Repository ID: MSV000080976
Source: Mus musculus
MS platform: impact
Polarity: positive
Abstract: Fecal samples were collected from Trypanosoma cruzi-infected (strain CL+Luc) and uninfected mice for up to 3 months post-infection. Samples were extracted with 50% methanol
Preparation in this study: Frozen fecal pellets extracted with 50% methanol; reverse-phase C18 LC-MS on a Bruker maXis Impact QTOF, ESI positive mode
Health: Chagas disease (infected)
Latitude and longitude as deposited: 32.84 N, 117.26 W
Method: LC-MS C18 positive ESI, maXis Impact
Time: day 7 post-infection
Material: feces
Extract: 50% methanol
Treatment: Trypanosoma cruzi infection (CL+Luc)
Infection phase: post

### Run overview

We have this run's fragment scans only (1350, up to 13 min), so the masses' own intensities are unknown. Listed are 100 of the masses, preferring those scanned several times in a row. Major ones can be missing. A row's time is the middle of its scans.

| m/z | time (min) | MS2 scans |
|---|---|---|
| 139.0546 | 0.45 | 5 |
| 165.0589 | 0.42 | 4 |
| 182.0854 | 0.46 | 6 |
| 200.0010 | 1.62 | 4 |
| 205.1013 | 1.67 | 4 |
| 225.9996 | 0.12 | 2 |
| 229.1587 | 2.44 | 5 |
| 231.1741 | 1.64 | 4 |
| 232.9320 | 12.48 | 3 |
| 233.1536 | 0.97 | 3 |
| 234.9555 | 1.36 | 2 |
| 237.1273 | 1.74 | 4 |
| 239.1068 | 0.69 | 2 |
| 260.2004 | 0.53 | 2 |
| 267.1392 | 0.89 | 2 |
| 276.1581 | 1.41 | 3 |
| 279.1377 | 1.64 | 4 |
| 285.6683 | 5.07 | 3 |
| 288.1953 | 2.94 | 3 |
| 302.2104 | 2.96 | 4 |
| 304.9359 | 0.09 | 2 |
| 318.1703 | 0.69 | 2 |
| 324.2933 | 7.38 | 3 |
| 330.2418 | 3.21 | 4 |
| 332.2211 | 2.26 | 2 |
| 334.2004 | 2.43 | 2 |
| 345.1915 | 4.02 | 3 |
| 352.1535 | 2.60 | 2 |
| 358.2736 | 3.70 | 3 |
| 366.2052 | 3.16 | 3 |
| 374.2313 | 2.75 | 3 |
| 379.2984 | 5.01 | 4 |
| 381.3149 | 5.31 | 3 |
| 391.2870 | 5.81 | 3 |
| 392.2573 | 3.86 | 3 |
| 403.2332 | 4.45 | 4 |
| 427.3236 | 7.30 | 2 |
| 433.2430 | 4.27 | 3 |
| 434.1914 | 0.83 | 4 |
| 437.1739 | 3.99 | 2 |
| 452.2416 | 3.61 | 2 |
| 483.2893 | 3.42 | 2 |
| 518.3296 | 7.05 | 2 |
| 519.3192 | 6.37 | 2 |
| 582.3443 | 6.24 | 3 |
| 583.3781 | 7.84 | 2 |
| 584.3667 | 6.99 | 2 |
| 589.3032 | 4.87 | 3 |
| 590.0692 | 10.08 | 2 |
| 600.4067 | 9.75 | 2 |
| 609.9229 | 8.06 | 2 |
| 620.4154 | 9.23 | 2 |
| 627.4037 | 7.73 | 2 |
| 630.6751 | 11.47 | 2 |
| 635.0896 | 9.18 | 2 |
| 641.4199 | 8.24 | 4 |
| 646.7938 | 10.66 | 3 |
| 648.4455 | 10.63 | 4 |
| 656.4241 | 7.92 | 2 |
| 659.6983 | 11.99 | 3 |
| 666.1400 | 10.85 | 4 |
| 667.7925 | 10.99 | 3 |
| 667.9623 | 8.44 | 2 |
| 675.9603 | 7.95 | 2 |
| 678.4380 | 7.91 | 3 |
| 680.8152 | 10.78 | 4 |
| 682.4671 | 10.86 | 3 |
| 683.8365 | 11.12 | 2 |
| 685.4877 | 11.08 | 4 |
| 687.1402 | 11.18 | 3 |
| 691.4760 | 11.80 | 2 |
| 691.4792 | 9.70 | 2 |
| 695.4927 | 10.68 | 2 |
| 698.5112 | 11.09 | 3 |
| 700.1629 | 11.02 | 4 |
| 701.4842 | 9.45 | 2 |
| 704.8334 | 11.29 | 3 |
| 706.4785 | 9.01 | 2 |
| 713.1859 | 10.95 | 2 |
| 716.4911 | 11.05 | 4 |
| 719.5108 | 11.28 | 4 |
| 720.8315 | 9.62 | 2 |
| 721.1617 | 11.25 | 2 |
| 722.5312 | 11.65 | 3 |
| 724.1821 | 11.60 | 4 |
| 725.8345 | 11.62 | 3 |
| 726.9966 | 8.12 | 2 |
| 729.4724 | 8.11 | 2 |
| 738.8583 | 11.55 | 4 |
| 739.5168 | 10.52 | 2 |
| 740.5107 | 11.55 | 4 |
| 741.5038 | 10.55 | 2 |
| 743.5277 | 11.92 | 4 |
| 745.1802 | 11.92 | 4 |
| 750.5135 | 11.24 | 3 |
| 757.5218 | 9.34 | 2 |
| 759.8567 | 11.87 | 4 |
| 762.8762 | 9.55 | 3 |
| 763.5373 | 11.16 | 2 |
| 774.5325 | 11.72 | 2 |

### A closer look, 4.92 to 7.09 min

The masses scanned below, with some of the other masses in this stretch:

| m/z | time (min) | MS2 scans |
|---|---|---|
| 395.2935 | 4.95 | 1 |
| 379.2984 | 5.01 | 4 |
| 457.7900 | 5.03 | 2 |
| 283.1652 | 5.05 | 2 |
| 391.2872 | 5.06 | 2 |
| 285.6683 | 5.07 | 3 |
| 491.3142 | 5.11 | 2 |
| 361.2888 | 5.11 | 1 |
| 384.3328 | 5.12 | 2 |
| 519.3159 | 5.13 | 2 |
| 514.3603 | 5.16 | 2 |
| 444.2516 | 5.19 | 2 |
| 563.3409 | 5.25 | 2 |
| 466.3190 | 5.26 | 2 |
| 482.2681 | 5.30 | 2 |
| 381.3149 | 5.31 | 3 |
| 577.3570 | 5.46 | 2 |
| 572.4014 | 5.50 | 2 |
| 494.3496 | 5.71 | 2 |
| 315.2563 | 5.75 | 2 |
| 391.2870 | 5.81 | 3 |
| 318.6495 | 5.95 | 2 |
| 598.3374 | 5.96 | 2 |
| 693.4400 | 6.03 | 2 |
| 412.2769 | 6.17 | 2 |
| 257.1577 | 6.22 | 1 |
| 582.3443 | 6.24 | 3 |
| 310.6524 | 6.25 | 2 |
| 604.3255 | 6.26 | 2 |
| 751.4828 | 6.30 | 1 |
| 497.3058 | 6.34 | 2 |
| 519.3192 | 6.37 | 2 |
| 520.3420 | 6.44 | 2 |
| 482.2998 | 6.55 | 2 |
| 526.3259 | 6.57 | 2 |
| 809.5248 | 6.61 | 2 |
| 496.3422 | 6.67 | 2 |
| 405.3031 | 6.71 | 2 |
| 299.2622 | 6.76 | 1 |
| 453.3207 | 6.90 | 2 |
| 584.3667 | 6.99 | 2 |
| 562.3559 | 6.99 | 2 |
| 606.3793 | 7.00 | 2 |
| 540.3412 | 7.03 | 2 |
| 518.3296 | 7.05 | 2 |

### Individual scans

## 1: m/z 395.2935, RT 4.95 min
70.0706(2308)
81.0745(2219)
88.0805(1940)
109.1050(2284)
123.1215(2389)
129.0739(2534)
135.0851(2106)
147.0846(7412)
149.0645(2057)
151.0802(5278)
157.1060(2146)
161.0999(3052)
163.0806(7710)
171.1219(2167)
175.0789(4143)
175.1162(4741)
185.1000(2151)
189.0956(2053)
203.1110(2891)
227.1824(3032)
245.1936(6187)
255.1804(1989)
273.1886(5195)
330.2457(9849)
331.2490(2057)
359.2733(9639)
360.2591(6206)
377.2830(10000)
Mass differences fit H2O to 377.2830, H2O + NH3 to 360.2591, 2 H2O to 359.2733.

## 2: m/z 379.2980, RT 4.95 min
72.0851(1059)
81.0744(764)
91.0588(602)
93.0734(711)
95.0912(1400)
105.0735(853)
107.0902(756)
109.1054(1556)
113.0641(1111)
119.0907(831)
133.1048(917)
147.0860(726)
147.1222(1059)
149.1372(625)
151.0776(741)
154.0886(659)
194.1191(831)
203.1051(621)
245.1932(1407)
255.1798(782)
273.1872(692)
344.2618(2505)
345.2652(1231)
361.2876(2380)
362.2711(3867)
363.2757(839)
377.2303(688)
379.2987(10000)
Ion formula C22H39N2O3+; adduct and structure open.

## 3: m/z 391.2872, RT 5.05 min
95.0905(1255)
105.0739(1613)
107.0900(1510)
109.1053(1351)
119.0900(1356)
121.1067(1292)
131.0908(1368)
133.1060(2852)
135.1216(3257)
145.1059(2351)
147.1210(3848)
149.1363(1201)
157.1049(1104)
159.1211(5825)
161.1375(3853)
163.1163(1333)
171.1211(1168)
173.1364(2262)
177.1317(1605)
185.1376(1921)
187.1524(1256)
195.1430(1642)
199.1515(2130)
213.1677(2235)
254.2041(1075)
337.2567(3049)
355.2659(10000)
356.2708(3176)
Ion formula C24H39O4+; adduct and structure open. This scan alone may not settle the call. Some main peaks are unassigned, so the spectrum may be mixed.

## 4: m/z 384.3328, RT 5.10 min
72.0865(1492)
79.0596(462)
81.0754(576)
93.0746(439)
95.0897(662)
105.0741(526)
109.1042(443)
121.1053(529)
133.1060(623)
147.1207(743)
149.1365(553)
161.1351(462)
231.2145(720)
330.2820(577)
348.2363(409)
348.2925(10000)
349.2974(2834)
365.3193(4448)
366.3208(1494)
Unassigned.

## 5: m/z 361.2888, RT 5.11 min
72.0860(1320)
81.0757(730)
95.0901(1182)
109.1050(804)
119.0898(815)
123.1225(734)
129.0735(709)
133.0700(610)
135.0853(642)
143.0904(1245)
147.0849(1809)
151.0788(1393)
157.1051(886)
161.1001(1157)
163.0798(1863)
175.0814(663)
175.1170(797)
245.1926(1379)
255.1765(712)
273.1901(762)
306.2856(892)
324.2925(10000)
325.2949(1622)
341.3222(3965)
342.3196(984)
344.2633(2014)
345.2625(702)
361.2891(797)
Ion formula probably C22H37N2O2+. This scan alone may not settle the call. Some main peaks are unassigned, so the spectrum may be mixed.

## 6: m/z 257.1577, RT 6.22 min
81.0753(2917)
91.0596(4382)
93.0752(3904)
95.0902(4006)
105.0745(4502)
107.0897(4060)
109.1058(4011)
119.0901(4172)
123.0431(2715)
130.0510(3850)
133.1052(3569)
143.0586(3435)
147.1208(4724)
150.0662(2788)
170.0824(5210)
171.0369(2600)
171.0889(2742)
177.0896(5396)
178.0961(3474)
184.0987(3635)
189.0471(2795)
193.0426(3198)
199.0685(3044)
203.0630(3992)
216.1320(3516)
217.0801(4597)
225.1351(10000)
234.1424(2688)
Unknown.

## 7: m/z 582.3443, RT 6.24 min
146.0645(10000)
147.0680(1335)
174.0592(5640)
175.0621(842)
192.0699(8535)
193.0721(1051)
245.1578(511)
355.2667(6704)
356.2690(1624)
Ion formula C34H48NO7+; adduct and structure open. This scan alone may not settle the call.

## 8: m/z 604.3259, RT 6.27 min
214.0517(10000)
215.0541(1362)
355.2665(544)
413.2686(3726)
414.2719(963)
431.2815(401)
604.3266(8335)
Ion formula probably C34H47NNaO7+. (p = 0.64).
Chance of each structure for C34H47NO7 [M+Na]+: 23% CC(CCC(=O)O)C1CCC2C3C(O)CC4CC(OC(=O)CC5C(=O)Nc6ccccc65)CCC4(C)C3CC(O)C12C (in silico) | 77% not listed
Peak formulas, by exact mass: 604.3266 C34H47NNaO7+ precursor | 355.2665 C24H35O2+ | 214.0517 C12H8NO3+

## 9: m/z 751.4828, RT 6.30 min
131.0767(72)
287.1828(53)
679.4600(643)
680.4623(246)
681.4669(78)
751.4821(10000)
Ion formula probably C36H72NaO14+. This ion alone may not settle the call. (p = 0.73).
Peak formulas, by exact mass: 751.4821 C36H72NaO14+ precursor | 679.4600 C33H68NaO12+

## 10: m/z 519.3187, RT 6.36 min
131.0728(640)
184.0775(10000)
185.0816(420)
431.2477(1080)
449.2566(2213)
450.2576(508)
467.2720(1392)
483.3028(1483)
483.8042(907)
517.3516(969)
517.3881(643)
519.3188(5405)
Ion formula probably C25H48N2O7P+. This ion alone may not settle the call. (p = 0.51).
Peak formulas, by exact mass: 519.3188 C25H48N2O7P+ precursor | 483.3028 C25H44N2O5P+ | 467.2720 C24H40N2O5P+ | 431.2477 C24H36N2O3P+ | 184.0775 C12H10NO+

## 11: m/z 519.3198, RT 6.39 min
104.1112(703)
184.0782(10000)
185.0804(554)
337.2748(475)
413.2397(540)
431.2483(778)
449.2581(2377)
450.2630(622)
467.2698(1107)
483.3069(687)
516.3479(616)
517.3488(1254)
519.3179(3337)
Ion formula probably C25H48N2O7P+. This ion alone may not settle the call. (p = 0.83).
Peak formulas, by exact mass: 519.3179 C25H48N2O7P+ precursor | 467.2698 C24H40N2O5P+ | 449.2581 C24H38N2O4P+ | 431.2483 C24H36N2O3P+ | 413.2397 C17H38N2O7P+ | 184.0782 C12H10NO+

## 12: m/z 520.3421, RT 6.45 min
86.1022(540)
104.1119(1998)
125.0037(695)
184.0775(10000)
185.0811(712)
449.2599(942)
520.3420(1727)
Ion C26H51NO7P+, likely [M+H]+ of C26H50NO7P; structure open. (p = 0.97). Likely class: Glycerophospholipids.
Peak formulas, by exact mass: 520.3420 C26H51NO7P+ precursor | 184.0775 C12H10NO+

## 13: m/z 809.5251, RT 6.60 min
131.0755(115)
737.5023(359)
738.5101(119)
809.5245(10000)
Ion formula probably C39H78NaO15+. This ion alone may not settle the call. (p = 0.74)

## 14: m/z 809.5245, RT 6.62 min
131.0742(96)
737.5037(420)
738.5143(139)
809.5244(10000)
Ion C39H78NaO15+, likely [M+Na]+ of C39H78O15; structure open. This ion alone may not settle the call. (p = 0.71)

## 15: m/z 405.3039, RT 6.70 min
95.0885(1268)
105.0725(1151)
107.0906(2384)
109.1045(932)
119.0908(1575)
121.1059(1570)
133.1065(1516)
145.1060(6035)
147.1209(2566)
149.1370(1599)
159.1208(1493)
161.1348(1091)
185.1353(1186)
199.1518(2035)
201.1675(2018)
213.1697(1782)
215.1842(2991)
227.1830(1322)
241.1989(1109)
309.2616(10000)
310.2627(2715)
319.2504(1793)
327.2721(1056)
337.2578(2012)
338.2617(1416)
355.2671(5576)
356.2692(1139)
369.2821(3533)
Ion formula C25H41O4+; adduct and structure open. This scan alone may not settle the call. Some main peaks are unassigned, so the spectrum may be mixed.

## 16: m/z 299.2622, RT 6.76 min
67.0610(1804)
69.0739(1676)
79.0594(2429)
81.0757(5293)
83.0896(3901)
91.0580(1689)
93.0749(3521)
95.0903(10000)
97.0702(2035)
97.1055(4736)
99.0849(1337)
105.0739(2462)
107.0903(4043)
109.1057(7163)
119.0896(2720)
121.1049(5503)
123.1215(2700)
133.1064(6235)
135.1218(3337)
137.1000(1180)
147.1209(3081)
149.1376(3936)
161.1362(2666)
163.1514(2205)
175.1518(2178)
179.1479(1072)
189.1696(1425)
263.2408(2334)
Ion formula probably C18H35O3+. This scan alone may not settle the call. Some main peaks are unassigned, so the spectrum may be mixed.

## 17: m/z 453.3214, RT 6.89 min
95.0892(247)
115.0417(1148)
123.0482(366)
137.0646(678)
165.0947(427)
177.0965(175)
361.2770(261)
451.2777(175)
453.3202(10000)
Ion formula C24H46NaO6+; adduct and structure open. This scan alone may not settle the call.

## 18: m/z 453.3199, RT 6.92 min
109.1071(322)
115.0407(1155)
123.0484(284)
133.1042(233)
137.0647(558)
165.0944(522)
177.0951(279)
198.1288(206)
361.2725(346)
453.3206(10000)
Ion formula C24H46NaO6+; adduct and structure open. This scan alone may not settle the call.

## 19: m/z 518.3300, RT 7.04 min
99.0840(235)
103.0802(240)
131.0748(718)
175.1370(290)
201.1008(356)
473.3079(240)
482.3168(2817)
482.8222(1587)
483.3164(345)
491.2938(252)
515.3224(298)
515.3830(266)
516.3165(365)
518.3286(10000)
Ion formula probably C26H49NO7P+. This scan alone may not settle the call.

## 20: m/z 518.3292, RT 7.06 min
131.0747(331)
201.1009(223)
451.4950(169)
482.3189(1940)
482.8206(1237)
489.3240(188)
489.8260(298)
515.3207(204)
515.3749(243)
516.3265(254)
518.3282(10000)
Ion formula probably C26H49NO7P+. This scan alone may not settle the call.

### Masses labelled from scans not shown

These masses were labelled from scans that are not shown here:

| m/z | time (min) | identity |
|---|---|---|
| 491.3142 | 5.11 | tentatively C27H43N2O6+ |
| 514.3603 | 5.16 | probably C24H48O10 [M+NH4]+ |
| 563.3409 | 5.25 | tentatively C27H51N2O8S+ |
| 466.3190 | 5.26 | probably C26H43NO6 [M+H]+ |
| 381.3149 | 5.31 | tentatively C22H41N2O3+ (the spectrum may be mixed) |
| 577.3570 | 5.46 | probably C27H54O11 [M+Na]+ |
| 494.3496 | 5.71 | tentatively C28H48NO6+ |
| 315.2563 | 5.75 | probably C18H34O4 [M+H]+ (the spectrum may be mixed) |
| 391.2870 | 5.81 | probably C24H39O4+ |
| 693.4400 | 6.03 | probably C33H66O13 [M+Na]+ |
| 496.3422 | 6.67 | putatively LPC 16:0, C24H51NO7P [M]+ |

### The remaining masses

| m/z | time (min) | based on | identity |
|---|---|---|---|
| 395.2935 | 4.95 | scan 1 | no label |
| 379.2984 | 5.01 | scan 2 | probably C22H39N2O3+ |
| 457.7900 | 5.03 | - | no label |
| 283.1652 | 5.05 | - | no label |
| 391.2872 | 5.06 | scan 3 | probably C24H39O4+ (the spectrum may be mixed) |
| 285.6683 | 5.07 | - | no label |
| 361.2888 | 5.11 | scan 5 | tentatively C22H37N2O2+ (the spectrum may be mixed) |
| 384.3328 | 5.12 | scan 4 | no label |
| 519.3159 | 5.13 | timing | probably [M+Na]+ of the molecule that gives 514.3603 (C24H48O10) |
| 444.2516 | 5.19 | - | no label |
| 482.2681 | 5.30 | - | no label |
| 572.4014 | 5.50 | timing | probably [M+NH4]+ of the molecule that gives 577.3570 (C27H54O11) |
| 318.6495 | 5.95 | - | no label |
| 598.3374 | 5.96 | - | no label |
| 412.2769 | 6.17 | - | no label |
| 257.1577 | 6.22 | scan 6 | no label |
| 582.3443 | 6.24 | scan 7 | probably C34H48NO7+ |
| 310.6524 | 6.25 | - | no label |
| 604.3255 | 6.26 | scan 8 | tentatively C34H47NNaO7+ |
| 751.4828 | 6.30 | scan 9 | tentatively C36H72NaO14+ |
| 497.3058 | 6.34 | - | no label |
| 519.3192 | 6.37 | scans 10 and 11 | tentatively C25H48N2O7P+ |
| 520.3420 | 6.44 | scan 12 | probably C26H50NO7P [M+H]+ |
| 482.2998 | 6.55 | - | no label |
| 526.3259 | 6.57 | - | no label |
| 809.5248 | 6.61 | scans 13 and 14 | probably C39H78O15 [M+Na]+ |
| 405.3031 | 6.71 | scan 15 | probably C25H41O4+ (the spectrum may be mixed) |
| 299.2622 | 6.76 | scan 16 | tentatively C18H35O3+ (the spectrum may be mixed) |
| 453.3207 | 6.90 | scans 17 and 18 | probably C24H46NaO6+ |
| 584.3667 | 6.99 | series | probably an ethoxylated polymer, one of a series with steps of C2H4O |
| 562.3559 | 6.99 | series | probably an ethoxylated polymer, one of a series with steps of C2H4O |
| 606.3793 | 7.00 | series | probably an ethoxylated polymer, one of a series with steps of C2H4O |
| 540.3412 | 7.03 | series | probably an ethoxylated polymer, one of a series with steps of C2H4O |
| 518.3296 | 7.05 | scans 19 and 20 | tentatively C26H49NO7P+, in a PEG-type series, so probably a contaminant |

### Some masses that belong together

- At 5.16 min, 2 masses probably come from one molecule, C24H48O10: 514.3603 [M+NH4]+ and 519.3159 [M+Na]+.
- At 5.46 min, 2 masses probably come from one molecule, C27H54O11: 577.3570 [M+Na]+ and 572.4014 [M+NH4]+.